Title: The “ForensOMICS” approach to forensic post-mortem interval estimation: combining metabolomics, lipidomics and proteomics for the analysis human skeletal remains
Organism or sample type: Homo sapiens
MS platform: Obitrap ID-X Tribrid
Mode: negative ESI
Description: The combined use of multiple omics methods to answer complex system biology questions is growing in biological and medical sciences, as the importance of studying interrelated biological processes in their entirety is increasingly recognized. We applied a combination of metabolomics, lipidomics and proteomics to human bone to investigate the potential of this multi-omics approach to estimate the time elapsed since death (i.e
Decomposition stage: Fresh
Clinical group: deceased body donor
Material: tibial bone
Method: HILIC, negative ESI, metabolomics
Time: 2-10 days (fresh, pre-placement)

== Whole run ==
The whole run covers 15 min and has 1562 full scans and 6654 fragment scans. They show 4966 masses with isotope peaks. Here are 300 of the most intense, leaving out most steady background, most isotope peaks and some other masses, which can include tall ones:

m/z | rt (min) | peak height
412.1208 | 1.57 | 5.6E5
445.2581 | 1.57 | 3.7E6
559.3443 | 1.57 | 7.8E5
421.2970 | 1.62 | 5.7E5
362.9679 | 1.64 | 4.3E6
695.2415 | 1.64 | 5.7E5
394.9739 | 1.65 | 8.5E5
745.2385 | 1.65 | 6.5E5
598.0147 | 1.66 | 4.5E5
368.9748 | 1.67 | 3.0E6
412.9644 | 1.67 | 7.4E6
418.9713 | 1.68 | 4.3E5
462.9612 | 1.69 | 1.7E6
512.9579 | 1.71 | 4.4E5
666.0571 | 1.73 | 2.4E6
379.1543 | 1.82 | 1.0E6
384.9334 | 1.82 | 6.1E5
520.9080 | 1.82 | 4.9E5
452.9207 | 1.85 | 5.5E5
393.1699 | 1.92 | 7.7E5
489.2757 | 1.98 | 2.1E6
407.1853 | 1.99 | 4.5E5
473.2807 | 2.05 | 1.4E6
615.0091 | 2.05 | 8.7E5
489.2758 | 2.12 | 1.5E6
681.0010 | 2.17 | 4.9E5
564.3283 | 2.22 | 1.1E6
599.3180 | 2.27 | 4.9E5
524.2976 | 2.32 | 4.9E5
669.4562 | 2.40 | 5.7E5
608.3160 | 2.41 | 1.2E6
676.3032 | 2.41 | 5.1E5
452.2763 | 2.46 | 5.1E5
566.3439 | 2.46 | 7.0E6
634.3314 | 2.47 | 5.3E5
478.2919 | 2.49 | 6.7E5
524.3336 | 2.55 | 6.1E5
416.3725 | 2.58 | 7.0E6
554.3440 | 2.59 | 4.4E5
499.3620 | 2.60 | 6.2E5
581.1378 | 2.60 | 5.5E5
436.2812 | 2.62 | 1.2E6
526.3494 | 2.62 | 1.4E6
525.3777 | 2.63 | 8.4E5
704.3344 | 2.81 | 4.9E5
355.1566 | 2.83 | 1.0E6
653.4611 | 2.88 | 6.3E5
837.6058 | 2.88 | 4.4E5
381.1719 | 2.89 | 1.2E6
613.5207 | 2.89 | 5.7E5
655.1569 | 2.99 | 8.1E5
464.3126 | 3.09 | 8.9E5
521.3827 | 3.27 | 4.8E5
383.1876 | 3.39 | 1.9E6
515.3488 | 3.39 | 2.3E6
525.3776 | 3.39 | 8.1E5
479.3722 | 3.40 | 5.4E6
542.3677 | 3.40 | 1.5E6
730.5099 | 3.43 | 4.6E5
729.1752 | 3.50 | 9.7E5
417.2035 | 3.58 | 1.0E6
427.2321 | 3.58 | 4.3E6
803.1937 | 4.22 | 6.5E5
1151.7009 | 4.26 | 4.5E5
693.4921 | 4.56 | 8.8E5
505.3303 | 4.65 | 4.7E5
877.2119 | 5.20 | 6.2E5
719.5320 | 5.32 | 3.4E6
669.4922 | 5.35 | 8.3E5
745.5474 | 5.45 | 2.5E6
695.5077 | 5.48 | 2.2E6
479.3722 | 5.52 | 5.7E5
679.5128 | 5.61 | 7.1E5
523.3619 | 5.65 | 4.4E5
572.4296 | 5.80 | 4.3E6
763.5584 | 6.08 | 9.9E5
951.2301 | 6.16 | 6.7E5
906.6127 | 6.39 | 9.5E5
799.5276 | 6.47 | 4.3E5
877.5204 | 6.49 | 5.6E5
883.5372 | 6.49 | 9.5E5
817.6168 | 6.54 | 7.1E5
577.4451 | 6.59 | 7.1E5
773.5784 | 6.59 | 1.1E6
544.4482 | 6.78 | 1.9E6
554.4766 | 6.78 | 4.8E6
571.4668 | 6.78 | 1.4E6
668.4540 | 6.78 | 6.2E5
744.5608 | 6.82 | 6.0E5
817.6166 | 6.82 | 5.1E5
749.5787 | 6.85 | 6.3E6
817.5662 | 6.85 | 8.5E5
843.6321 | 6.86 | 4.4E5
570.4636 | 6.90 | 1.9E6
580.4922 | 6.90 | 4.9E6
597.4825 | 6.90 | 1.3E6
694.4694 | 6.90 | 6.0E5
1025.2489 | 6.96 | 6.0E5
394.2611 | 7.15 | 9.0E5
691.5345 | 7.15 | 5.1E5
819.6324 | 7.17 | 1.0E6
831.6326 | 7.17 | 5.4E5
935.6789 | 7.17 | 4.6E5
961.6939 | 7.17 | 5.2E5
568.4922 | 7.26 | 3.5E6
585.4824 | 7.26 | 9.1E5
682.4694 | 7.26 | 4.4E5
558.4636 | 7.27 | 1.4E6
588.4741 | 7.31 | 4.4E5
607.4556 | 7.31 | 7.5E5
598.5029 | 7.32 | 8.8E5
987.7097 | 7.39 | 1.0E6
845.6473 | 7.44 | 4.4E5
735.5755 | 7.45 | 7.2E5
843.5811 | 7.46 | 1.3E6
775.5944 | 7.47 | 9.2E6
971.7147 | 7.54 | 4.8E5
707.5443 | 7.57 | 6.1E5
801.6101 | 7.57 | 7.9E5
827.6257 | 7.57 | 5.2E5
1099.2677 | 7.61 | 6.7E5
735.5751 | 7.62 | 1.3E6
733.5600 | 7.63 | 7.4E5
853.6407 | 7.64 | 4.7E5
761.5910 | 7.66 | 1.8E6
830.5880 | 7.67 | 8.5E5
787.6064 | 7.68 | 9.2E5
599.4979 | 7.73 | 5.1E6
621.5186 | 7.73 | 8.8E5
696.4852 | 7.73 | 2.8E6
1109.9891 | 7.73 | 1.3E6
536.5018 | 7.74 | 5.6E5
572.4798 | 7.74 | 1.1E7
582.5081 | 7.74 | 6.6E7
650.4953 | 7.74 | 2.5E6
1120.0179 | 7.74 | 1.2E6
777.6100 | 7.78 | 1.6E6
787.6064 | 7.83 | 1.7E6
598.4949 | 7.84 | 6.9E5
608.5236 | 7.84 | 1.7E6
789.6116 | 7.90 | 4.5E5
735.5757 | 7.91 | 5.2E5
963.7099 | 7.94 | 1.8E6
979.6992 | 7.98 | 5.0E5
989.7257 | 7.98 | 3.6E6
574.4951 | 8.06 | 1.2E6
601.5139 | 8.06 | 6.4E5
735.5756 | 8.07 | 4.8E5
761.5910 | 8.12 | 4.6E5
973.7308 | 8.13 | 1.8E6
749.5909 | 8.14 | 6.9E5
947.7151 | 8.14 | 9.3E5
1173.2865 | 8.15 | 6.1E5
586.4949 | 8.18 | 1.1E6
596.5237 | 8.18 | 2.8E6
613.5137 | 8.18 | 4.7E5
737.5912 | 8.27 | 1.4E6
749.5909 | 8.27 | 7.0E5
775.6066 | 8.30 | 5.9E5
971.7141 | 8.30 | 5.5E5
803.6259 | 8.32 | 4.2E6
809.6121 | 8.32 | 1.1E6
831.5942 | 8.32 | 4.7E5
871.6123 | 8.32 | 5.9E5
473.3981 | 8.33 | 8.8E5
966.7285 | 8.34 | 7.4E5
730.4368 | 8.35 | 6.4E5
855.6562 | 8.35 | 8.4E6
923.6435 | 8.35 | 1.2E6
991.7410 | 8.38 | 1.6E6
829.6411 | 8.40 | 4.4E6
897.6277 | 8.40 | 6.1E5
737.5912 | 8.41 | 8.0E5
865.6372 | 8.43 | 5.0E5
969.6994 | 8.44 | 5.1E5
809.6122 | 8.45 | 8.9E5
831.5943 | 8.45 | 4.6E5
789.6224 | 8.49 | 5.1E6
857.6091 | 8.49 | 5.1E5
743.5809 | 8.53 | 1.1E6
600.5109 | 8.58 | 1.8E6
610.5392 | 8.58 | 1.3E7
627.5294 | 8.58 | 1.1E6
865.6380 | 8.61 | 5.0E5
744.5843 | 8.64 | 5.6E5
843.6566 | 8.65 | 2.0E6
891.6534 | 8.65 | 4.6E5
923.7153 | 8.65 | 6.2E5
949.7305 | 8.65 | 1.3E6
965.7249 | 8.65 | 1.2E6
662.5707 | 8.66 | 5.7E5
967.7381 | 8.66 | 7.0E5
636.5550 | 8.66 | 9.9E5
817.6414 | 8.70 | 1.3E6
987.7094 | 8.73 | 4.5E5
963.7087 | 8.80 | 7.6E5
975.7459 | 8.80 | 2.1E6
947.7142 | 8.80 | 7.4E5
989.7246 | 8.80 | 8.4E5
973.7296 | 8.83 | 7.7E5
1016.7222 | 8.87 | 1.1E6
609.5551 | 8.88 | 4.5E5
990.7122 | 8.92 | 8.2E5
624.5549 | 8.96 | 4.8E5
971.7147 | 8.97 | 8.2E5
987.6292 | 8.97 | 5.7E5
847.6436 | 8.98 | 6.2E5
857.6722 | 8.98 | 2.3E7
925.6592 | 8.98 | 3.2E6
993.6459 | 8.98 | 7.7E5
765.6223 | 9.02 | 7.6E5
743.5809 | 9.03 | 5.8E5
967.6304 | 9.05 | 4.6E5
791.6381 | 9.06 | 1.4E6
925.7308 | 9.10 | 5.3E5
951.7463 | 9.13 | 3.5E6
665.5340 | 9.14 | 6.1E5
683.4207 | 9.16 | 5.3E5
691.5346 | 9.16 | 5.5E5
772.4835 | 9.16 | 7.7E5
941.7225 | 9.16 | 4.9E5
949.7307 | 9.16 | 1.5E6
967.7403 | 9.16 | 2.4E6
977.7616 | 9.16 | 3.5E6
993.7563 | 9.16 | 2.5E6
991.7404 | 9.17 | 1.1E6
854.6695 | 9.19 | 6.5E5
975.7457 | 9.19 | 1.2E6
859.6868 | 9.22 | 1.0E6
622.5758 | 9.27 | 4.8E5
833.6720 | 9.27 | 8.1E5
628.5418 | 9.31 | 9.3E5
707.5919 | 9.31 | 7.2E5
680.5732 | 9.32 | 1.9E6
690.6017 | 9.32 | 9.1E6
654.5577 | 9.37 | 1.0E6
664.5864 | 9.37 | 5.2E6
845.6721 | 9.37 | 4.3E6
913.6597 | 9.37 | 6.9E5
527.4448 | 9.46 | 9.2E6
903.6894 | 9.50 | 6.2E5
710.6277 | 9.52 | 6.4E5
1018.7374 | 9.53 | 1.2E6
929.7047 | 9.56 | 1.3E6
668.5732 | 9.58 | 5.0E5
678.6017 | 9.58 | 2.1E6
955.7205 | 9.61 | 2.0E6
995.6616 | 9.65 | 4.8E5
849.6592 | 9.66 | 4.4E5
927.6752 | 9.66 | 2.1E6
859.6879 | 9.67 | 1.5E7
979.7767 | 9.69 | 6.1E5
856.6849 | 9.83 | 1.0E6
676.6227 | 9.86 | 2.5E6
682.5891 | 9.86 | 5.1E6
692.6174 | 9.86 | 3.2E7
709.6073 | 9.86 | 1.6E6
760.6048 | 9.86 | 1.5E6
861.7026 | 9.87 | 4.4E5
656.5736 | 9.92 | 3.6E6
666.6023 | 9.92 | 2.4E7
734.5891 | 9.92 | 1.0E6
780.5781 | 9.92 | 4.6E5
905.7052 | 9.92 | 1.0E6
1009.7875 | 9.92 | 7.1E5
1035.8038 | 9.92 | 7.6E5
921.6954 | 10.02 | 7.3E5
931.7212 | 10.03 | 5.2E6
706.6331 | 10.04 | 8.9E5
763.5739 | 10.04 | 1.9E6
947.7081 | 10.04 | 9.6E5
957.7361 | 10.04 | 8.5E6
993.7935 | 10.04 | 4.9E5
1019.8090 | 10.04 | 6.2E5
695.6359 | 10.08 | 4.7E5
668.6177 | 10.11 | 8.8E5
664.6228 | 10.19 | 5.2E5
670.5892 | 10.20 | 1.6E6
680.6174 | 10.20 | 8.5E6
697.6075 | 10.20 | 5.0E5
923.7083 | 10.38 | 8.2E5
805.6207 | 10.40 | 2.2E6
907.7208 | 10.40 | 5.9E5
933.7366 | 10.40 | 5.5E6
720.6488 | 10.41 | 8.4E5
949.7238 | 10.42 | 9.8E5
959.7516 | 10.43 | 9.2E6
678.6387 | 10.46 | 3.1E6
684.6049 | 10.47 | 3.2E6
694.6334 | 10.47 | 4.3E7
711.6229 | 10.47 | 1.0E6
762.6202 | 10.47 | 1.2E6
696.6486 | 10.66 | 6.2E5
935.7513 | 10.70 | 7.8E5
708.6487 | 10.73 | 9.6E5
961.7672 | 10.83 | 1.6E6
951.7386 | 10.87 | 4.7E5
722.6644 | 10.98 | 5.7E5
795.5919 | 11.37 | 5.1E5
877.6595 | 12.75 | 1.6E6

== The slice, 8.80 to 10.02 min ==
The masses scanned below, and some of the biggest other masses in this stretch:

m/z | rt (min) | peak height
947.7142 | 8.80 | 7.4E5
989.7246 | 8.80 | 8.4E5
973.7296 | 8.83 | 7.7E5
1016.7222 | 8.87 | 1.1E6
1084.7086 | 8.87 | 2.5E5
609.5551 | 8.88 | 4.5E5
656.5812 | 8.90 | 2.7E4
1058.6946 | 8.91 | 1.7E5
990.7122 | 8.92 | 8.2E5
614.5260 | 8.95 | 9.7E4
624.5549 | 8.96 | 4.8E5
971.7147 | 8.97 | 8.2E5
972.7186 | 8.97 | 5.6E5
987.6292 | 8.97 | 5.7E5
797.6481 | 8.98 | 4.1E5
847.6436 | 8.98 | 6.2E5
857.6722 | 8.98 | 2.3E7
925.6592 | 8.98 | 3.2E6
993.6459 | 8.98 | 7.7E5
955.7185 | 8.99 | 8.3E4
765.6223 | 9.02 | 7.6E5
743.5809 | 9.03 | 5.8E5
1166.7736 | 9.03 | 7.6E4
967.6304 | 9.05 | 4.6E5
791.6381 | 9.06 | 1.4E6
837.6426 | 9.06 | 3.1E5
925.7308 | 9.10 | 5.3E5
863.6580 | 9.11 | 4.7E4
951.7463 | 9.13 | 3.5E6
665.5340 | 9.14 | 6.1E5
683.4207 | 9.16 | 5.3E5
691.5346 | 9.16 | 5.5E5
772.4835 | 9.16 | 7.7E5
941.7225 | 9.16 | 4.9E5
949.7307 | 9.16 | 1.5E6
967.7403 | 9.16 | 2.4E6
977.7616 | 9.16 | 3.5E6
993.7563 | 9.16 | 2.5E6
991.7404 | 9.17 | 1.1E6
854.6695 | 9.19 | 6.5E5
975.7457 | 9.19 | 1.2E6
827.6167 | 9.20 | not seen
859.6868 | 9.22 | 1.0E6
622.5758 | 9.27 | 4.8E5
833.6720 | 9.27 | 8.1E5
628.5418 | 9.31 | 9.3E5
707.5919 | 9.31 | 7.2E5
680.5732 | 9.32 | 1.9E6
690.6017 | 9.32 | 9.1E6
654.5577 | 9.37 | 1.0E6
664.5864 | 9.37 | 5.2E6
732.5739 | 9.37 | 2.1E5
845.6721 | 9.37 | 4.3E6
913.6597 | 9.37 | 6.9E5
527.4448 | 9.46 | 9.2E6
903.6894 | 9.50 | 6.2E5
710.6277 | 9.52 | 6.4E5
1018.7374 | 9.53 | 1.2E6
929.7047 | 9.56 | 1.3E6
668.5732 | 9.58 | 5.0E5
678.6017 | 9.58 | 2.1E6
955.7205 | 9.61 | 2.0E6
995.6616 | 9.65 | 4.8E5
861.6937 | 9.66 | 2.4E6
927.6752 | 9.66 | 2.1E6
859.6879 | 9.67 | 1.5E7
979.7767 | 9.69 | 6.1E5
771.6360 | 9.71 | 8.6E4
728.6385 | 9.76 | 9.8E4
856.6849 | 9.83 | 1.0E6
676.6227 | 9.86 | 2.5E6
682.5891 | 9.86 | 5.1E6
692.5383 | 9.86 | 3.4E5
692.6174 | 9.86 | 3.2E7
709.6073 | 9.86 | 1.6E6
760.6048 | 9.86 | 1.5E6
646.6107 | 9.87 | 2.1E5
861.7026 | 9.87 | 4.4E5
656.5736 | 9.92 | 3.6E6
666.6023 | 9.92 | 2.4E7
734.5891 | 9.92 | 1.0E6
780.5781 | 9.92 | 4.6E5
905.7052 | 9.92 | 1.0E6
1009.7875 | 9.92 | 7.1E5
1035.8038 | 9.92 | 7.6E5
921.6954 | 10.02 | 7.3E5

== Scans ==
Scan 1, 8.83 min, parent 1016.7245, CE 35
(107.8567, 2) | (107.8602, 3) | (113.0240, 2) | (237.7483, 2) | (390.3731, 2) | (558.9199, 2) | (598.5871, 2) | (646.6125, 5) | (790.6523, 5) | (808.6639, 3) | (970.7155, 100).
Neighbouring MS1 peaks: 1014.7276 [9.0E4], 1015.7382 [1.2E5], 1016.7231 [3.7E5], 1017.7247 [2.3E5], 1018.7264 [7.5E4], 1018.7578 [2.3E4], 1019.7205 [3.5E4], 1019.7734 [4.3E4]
Composition C55H102NO15-; not identified further. Estimated probability 0.99. Likely class: Sphingolipids.
Peaks:
646.6125 = C42H80NO3-
790.6523 = C48H88NO7-
970.7155 = C54H100NO13- (loss of CH2O2)

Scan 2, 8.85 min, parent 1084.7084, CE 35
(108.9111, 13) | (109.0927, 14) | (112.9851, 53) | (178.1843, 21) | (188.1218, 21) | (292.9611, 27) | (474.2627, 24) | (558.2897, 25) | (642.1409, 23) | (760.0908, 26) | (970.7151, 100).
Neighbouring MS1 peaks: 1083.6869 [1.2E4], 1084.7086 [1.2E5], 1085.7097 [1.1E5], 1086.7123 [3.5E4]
Composition C56H103NNaO17-; not identified further. Another ion of the same compound would help confirm this. Estimated probability 0.95.
Peaks:
112.9851 = C2H2NaO4-

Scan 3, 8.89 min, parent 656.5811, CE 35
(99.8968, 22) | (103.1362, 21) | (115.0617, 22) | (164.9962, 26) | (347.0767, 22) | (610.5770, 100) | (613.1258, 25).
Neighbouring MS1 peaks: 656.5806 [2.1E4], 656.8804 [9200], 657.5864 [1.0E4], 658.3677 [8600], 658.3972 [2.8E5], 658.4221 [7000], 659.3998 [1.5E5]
Tentative composition C39H78NO6-.

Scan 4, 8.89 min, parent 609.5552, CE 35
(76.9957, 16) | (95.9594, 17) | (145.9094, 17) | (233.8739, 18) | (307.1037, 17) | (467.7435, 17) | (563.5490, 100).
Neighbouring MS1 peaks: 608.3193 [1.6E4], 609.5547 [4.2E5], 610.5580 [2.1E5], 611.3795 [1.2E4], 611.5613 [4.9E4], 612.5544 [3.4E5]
Tentative composition C37H73N2O4-. Much of the strong signal is not assigned to this ion.

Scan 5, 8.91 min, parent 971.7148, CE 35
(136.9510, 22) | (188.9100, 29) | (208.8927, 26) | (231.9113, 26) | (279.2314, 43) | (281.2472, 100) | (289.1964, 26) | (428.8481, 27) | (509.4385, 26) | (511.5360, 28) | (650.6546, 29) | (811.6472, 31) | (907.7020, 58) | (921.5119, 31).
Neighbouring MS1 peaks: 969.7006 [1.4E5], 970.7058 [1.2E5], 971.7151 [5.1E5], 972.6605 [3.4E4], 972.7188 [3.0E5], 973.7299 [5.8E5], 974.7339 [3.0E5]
Tentative composition C58H99O11-. This scan alone may not settle the call. Estimated probability 0.80.
Peaks:
279.2314 = C18H31O2-
281.2472 = C18H33O2-
289.1964 = C22H25-
509.4385 = C35H57O2-
811.6472 = C51H87O7- (loss of C7H12O4)
907.7020 = C57H95O8- (loss of CH2O2 + H2O)

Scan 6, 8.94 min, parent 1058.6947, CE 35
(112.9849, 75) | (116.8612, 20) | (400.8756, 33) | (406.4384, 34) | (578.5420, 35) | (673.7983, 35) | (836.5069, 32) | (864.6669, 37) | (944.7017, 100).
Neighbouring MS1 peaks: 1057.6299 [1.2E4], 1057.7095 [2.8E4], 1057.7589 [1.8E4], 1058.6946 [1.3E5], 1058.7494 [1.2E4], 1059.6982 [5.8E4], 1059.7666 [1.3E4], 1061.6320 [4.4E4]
Tentative composition C54H101NNaO17-. Another ion of the same compound would help confirm this. Estimated probability 0.72.
Peaks:
112.9849 = C2H2NaO4-
406.4384 = C28H56N-

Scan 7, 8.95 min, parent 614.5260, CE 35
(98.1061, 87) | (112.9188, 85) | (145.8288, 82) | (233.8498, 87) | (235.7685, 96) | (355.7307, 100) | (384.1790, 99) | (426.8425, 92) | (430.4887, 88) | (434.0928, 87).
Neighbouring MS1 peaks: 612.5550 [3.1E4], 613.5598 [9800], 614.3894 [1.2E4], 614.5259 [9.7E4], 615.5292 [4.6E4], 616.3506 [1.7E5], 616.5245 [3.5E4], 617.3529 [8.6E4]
Reads as inorganic or metal-containing ion. Estimated probability 0.65.

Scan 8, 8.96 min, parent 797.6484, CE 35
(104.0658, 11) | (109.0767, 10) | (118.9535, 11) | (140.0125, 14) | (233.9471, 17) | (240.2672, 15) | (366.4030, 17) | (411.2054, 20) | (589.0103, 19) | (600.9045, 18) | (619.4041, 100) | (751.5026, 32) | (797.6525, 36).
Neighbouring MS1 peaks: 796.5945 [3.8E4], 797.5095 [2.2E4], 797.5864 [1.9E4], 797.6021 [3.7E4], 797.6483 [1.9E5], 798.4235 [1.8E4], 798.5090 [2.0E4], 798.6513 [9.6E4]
Composition C46H90N2O6P-; not identified further. Another ion of the same compound would help confirm this. Much of the strong signal is not assigned to this ion.

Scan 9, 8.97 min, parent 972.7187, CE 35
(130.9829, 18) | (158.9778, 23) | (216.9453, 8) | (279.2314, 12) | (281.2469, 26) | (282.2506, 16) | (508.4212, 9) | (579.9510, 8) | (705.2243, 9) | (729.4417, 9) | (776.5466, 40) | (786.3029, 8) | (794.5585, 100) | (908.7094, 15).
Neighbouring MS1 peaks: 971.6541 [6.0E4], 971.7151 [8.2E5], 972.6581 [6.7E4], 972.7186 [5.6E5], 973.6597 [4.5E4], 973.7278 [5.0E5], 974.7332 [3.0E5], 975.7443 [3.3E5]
Tentative composition C58H99O11-.

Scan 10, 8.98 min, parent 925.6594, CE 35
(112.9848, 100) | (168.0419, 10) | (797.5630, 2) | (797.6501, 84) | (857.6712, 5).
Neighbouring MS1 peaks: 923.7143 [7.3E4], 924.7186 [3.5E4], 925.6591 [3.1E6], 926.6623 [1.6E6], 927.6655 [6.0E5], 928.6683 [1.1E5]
Tentative composition C49H95N2NaO10P-. Another ion of the same compound would help confirm this. Estimated probability 0.87.
Peaks:
112.9848 = C2H2NaO4-

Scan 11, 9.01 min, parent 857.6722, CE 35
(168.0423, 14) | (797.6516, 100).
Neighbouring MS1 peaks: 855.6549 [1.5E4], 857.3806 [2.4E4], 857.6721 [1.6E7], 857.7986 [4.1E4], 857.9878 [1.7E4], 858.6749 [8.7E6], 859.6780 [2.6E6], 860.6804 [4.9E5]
Lipid SM 42:2;O2 (C47H93N2O6P, [M+HCOO]-); chains and positions are not fixed. Estimated probability 1.00.
Peaks:
168.0423 = C4H11NO4P-
797.6516 = C46H90N2O6P- (loss of C2H4O2)

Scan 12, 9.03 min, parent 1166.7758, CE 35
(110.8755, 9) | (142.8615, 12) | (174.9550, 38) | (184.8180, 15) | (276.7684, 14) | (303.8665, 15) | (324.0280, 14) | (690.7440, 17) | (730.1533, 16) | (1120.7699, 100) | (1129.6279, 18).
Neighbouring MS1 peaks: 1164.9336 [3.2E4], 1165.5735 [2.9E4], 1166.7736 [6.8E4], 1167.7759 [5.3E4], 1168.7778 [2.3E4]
Tentative composition C60H112NO20-. Estimated probability 0.69.
Peaks:
690.7440 = C47H96NO-
1120.7699 = C59H110NO18- (loss of CH2O2)

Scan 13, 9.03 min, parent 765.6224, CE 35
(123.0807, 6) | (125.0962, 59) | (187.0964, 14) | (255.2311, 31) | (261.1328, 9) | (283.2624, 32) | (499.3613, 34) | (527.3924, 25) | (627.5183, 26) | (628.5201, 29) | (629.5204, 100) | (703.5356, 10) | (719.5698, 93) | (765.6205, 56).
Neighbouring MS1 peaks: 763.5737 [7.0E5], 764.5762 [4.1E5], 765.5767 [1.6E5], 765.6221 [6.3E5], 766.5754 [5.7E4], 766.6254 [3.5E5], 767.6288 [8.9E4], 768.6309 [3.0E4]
Tentative composition C46H85O8-. Estimated probability 0.58.
Peaks:
123.0807 = C8H11O-
125.0962 = C8H13O-
187.0964 = C9H15O4-
255.2311 = C16H31O2-
261.1328 = C12H21O6-
283.2624 = C18H35O2-
499.3613 = C28H51O7-
527.3924 = C30H55O7-
627.5183 = C37H71O7- (loss of C9H14O)
765.6205 = precursor

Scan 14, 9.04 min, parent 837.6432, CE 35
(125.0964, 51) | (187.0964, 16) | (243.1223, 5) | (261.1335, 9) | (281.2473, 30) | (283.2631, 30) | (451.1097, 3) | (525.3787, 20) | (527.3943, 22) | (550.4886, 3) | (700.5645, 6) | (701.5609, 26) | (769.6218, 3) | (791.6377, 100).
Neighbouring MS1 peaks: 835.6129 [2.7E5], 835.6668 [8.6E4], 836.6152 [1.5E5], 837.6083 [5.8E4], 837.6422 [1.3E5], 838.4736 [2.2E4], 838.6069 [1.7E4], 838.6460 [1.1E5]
Composition C49H89O10-; not identified further. Estimated probability 0.97. Likely class: Glycerolipids.
Peaks:
125.0964 = C8H13O-
187.0964 = C9H15O4-
243.1223 = C12H19O5-
261.1335 = C12H21O6-
281.2473 = C18H33O2-
283.2631 = C18H35O2-
525.3787 = C30H53O7-
527.3943 = C30H55O7-
701.5609 = C40H77O9- (loss of C9H12O)
791.6377 = C48H87O8- (loss of CH2O2)

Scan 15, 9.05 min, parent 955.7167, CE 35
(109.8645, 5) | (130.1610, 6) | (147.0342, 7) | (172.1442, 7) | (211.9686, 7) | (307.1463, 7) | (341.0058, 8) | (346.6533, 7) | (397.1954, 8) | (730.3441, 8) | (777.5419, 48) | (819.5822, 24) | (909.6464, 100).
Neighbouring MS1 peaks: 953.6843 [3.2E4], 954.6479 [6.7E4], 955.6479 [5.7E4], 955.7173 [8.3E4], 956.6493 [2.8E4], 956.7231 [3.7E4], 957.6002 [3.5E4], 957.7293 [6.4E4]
Tentative composition C58H99O10-. Another ion of the same compound would help confirm this. Much of the strong signal is not assigned to this ion.

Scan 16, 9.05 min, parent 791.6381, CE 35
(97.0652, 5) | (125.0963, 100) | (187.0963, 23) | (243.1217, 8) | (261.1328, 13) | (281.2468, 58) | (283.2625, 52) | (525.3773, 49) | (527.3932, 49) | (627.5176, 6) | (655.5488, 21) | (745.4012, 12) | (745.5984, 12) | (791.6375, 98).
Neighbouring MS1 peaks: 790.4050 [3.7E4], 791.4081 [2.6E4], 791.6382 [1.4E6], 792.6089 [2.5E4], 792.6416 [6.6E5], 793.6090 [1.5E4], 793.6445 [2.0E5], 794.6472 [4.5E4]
C48H87O8-; most likely C48H88O8 as [M-H]-. No structure assigned. Estimated probability 0.98. Likely class: Glycerolipids.
Peaks:
97.0652 = C6H9O-
125.0963 = C8H13O-
187.0963 = C9H15O4-
243.1217 = C12H19O5-
261.1328 = C12H21O6-
281.2468 = C18H33O2-
283.2625 = C18H35O2-
525.3773 = C30H53O7-
527.3932 = C30H55O7-
627.5176 = C37H71O7- (loss of C11H16O)
655.5488 = C39H75O7- (loss of C9H12O)
745.5984 = C46H81O7- (loss of C2H6O)
791.6375 = precursor

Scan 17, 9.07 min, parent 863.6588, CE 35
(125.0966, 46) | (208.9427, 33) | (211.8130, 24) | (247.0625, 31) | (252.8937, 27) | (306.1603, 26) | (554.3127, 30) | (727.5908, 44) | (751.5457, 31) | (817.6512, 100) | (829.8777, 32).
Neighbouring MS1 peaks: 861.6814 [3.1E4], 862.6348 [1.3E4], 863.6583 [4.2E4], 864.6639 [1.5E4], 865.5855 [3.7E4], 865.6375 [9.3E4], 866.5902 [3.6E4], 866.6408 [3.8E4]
Tentative composition C51H91O10-. This scan alone may not settle the call. Estimated probability 0.87.
Peaks:
125.0966 = C8H13O-
247.0625 = C13H11O5-
727.5908 = C46H79O6- (loss of C5H12O4)
817.6512 = C50H89O8- (loss of CH2O2)

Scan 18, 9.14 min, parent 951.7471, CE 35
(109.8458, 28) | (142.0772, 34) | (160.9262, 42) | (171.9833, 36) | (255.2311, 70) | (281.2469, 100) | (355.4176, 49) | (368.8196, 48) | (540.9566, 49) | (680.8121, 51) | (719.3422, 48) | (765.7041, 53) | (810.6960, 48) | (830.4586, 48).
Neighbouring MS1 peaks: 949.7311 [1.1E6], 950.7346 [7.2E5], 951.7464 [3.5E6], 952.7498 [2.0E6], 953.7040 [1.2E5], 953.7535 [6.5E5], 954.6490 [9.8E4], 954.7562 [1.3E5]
Tentative composition C56H101O11-. The selected precursor is its M+2 isotope peak.

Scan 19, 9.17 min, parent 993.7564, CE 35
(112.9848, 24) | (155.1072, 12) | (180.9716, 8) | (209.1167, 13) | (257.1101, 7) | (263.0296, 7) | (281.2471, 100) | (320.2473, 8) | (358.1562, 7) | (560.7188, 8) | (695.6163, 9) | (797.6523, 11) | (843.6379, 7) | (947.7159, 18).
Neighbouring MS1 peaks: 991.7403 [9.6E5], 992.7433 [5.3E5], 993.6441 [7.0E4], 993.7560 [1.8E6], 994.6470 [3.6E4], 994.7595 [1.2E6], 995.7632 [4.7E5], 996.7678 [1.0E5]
Precursor loses C2H6O to 947.7159.

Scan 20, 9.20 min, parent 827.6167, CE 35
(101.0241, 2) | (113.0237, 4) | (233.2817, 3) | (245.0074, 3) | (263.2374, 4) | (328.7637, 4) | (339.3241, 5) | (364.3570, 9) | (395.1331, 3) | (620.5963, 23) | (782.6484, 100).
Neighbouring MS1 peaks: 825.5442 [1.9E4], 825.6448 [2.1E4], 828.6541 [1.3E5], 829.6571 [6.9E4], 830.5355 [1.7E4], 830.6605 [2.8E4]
Composition C48H88ClO8-; not identified further. Another ion of the same compound would help confirm this. Much of the strong signal is not assigned to this ion.

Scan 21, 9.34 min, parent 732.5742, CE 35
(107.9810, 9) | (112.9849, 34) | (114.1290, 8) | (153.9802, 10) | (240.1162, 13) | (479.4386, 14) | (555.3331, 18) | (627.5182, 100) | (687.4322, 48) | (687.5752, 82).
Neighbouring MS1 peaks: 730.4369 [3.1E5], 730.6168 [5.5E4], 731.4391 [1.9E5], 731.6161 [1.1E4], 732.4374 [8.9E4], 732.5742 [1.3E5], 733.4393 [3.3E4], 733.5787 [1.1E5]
Composition C42H79NNaO7-; not identified further. Another ion of the same compound would help confirm this. Estimated probability 0.95.
Peaks:
112.9849 = C2H2NaO4-
114.1290 = C7H16N-
479.4386 = C29H60NaO3-

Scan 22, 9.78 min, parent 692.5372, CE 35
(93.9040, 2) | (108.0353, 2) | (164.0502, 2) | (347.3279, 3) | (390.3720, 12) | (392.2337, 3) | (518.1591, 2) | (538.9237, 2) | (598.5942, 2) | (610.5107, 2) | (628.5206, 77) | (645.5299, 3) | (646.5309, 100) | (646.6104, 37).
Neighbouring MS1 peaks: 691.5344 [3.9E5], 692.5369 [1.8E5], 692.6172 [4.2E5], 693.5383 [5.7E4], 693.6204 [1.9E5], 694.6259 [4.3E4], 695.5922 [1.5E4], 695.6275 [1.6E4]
Reads as inorganic or metal-containing ion. Estimated probability 0.80. The spectrum may be mixed.

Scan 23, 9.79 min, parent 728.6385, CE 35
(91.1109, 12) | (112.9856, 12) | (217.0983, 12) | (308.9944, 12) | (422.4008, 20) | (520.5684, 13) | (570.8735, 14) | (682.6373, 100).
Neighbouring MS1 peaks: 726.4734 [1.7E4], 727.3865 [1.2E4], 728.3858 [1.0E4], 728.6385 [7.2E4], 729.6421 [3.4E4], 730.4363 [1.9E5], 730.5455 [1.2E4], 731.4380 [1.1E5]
Likely the lipid Cer 42:0;O4 (C42H85NO5, [M+HCOO]-). Estimated probability 0.75.
Peaks:
422.4008 = C27H52NO2-
682.6373 = C42H84NO5- (loss of CH2O2)

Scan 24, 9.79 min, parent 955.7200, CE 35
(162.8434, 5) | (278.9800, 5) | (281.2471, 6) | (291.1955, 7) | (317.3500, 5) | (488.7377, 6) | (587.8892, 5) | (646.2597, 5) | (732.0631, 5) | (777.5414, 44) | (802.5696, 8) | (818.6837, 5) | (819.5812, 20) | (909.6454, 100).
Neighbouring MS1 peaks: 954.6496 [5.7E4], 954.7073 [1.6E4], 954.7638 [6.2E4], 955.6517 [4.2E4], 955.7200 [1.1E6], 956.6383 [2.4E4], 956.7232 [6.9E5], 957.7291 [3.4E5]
Tentative composition C56H100NaO10-. Another ion of the same compound would help confirm this. Much of the strong signal is not assigned to this ion.

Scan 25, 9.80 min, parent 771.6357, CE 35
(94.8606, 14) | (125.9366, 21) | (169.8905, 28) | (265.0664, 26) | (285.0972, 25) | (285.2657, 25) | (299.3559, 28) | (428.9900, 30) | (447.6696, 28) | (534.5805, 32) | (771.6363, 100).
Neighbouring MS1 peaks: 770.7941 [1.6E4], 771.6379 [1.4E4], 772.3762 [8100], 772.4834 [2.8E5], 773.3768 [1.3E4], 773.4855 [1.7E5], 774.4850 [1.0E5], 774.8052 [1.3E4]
Tentative composition C44H88N2O6P-. This scan alone may not settle the call.

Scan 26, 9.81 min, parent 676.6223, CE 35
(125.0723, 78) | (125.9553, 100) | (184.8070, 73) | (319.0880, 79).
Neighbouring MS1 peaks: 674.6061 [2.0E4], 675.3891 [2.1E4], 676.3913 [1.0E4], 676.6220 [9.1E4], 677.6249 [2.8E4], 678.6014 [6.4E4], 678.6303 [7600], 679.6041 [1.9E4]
Tentative composition C43H82NO4-. This scan alone may not settle the call. Much of the strong signal is not assigned to this ion.

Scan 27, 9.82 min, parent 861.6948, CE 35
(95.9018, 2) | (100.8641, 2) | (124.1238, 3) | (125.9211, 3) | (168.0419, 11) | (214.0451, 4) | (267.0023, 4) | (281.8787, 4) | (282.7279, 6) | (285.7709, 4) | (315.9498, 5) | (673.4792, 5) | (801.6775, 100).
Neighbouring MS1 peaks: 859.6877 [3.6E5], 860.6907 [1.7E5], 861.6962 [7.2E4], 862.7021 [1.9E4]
Tentatively the lipid SM 42:1;O2 (C47H95N2O6P, [M+HCOO]-). The selected precursor is its M+2 isotope peak. Estimated probability 0.55.

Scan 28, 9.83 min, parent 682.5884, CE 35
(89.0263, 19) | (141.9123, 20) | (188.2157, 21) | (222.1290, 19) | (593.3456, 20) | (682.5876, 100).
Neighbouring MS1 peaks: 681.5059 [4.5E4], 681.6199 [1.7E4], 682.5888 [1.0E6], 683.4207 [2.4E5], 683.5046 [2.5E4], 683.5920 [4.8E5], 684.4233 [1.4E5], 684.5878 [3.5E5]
Composition C42H81ClNO3-; not identified further. Another ion of the same compound would help confirm this.

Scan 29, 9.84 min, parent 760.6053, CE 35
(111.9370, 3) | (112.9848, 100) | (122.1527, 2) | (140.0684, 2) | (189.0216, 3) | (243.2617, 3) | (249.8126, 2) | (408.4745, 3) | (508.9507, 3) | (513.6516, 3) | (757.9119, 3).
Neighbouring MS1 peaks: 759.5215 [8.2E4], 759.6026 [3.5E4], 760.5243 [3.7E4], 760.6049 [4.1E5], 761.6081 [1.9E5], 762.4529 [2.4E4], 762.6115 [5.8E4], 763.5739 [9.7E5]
Appears at about the same time as scan 28, and the two masses fit one molecule, C42H81NO3, as [M+Cl]- there and [M+CF3COO]- here. Tentatively the lipid Cer 42:2;O2 (C42H81NO3, [M+CF3COO]-). Another ion of the same compound would help confirm this. Estimated probability 0.70.
Peaks:
112.9848 = C2F3O2-

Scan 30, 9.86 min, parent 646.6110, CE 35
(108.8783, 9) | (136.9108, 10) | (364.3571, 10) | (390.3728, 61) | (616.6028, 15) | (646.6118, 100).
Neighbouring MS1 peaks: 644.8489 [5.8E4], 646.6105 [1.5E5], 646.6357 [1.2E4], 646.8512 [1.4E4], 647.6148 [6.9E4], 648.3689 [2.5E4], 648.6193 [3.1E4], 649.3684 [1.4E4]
Comes out with scan 29, and together they fit one molecule, C42H81NO3, as [M+CF3COO]- there and [M-H]- here. Likely the lipid Cer 42:2;O2 (C42H81NO3, [M-H]-). Estimated probability 0.72.
Peaks:
364.3571 = C24H46NO-
390.3728 = C26H48NO-
616.6028 = C41H78NO2- (loss of CH2O)
646.6118 = precursor

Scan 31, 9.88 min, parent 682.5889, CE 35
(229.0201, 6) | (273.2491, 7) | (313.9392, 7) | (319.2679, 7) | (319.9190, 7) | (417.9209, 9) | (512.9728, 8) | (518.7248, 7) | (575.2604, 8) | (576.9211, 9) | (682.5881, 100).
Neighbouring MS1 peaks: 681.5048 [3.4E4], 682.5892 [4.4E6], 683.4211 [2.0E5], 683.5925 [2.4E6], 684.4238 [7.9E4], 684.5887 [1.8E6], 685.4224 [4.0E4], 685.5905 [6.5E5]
Comes out with scan 30, and together they fit one molecule, C42H81NO3, as [M-H]- there and [M+Cl]- here. Going by this scan only: Reads as inorganic or metal-containing ion. Estimated probability 0.65.

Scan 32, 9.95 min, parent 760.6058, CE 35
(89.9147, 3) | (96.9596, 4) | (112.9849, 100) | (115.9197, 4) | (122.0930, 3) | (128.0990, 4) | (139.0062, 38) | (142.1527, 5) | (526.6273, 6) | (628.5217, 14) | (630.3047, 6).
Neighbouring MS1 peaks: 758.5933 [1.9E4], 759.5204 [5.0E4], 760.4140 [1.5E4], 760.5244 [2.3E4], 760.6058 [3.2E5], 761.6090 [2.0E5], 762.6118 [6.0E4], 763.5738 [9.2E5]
Comes out with scan 30, and the two masses fit one molecule, C42H81NO3, as [M-H]- there and [M+CF3COO]- here. Tentatively the lipid Cer 42:2;O2 (C42H81NO3, [M+CF3COO]-). Another ion of the same compound would help confirm this. Estimated probability 0.60.
Peaks:
112.9849 = C2F3O2-

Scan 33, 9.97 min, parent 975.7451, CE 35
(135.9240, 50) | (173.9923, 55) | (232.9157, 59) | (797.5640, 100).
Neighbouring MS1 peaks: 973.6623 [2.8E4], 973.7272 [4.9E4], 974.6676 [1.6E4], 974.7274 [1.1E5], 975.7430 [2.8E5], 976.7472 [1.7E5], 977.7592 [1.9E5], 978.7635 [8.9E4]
Tentative composition C65H99O6-. This scan alone may not settle the call. Much of the strong signal is not assigned to this ion.

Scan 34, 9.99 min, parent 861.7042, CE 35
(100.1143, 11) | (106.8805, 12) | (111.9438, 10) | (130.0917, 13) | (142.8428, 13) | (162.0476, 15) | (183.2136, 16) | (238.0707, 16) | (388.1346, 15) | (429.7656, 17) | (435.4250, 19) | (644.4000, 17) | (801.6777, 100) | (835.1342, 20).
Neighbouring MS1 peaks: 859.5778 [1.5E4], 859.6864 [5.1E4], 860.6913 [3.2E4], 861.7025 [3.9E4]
Tentative composition C48H98N2O8P-. Estimated probability 0.57.
Peaks:
100.1143 = C6H14N-
238.0707 = C11H12NO5-
801.6777 = C46H94N2O6P- (loss of C2H4O2)

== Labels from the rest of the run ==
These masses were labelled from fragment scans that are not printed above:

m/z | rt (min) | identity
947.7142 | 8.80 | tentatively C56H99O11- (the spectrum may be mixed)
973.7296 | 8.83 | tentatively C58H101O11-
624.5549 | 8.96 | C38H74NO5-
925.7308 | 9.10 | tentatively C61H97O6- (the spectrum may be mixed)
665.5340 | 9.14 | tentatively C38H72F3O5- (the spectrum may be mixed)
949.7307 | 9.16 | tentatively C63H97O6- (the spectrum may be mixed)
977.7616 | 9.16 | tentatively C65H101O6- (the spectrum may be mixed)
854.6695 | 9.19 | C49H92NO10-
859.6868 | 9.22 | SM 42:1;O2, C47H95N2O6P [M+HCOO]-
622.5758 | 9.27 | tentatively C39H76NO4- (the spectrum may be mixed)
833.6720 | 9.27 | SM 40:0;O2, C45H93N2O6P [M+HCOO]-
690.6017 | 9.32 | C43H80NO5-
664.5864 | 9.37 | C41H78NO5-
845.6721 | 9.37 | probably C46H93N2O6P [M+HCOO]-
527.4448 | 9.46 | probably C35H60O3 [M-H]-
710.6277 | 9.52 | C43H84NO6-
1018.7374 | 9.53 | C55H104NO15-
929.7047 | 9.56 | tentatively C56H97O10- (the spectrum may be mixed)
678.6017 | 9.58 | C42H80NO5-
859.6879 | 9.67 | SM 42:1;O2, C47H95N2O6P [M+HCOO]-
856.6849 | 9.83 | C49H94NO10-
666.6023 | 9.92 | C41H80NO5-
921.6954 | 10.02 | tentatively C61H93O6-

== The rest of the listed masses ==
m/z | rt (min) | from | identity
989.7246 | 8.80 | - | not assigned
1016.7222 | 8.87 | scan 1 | C55H102NO15-
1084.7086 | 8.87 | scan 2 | probably C56H103NNaO17-
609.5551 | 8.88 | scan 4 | tentatively C37H73N2O4- (the spectrum may be mixed)
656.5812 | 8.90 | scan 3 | tentatively C39H78NO6-
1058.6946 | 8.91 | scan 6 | tentatively C54H101NNaO17-
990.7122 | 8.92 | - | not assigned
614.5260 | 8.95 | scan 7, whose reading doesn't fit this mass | not assigned
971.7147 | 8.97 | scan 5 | tentatively C58H99O11-
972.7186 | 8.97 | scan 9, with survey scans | probably an isotope peak of 971.7147
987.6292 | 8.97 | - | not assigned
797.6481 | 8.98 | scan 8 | probably C46H90N2O6P- (the spectrum may be mixed)
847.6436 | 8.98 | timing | probably [M+Cl]- of the molecule that gives 857.6722 (SM 42:2;O2)
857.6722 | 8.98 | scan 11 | SM 42:2;O2, C47H93N2O6P [M+HCOO]-
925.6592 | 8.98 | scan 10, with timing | probably [M+HCOO+HCOONa]- of the molecule that gives 857.6722 (SM 42:2;O2)
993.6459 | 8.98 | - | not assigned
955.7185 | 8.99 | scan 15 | tentatively C58H99O10- (the spectrum may be mixed)
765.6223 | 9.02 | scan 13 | tentatively C46H85O8-
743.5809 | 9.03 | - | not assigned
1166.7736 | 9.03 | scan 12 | tentatively C60H112NO20-
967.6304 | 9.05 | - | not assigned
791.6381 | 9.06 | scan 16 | probably C48H88O8 [M-H]-
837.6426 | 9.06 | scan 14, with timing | probably [M+HCOO]- of the molecule that gives 791.6381 (C48H88O8)
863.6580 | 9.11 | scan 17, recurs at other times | tentatively C51H91O10- (perhaps background, or a peak's tail)
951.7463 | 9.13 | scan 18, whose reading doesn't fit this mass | not assigned
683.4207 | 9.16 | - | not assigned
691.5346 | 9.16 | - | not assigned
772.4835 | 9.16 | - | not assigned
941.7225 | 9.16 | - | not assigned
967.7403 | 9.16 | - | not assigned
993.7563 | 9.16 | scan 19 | not assigned
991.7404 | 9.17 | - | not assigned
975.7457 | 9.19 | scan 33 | tentatively C65H99O6- (the spectrum may be mixed)
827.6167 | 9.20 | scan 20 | probably C48H88ClO8- (the spectrum may be mixed) (not in the survey scan, so doubtful)
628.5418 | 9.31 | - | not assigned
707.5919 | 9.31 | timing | probably [M+NO3]- of the molecule that gives 690.6017 (C42H79NO3)
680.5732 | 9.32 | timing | probably [M+Cl]- of the molecule that gives 690.6017 (C42H79NO3)
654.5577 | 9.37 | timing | probably [M+Cl]- of the molecule that gives 664.5864 (C40H77NO3)
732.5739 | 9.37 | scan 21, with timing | probably [M+HCOO+HCOONa]- of the molecule that gives 664.5864 (C40H77NO3)
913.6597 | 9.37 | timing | probably [M+HCOO+HCOONa]- of the molecule that gives 845.6721 (C46H93N2O6P)
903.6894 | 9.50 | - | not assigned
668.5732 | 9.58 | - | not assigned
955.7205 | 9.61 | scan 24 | tentatively C56H100NaO10- (the spectrum may be mixed)
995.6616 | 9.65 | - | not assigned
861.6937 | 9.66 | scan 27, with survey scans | probably an isotope peak of 859.6879
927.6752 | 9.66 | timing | probably [M+HCOO+HCOONa]- of the molecule that gives 859.6879 (SM 42:1;O2)
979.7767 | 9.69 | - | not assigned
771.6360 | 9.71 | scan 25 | tentatively C44H88N2O6P-
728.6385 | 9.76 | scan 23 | likely Cer 42:0;O4, C42H85NO5 [M+HCOO]-
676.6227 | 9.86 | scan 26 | tentatively C43H82NO4- (the spectrum may be mixed)
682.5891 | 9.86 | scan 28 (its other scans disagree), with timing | probably [M+Cl]- of the molecule that gives 646.6107 (likely Cer 42:2;O2)
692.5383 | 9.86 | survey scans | probably an isotope peak of 691.5346
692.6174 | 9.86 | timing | probably [M+HCOO]- of the molecule that gives 646.6107 (likely Cer 42:2;O2)
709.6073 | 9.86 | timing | probably [M+NO3]- of the molecule that gives 646.6107 (likely Cer 42:2;O2)
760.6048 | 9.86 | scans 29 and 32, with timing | probably [M+CF3COO]- of the molecule that gives 646.6107 (likely Cer 42:2;O2)
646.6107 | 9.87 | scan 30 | likely Cer 42:2;O2, C42H81NO3 [M-H]-
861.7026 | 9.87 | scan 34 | tentatively C48H98N2O8P-
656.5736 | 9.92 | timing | probably [M+Cl]- of the molecule that gives 666.6023 (C40H79NO3)
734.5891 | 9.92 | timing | probably [M+HCOO+HCOONa]- of the molecule that gives 666.6023 (C40H79NO3)
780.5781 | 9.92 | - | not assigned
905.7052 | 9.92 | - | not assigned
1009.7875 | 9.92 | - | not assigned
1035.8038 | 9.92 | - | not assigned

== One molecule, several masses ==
- At 8.98 min, 3 masses probably come from one molecule, SM 42:2;O2 (C47H93N2O6P): 857.6722 [M+HCOO]-, 847.6436 [M+Cl]- and 925.6592 [M+HCOO+HCOONa]-.
- At 9.06 min, 2 masses probably come from one molecule, C48H88O8: 791.6381 [M-H]- and 837.6426 [M+HCOO]-.
- At 9.32 min, 3 masses probably come from one molecule, C42H79NO3: 690.6017 [M+HCOO]-, 680.5732 [M+Cl]- and 707.5919 [M+NO3]-.
- At 9.37 min, 2 masses probably come from one molecule, C46H93N2O6P: 845.6721 [M+HCOO]- and 913.6597 [M+HCOO+HCOONa]-.
- At 9.37 min, 3 masses probably come from one molecule, C40H77NO3: 664.5864 [M+HCOO]-, 654.5577 [M+Cl]- and 732.5739 [M+HCOO+HCOONa]-.
- At 9.67 min, 2 masses probably come from one molecule, SM 42:1;O2 (C47H95N2O6P): 859.6879 [M+HCOO]- and 927.6752 [M+HCOO+HCOONa]-.
- At 9.87 min, 5 masses probably come from one molecule, likely Cer 42:2;O2 (C42H81NO3): 646.6107 [M-H]-, 692.6174 [M+HCOO]-, 682.5891 [M+Cl]-, 709.6073 [M+NO3]- and 760.6048 [M+CF3COO]-.
- At 9.92 min, 3 masses probably come from one molecule, C40H79NO3: 666.6023 [M+HCOO]-, 656.5736 [M+Cl]- and 734.5891 [M+HCOO+HCOONa]-.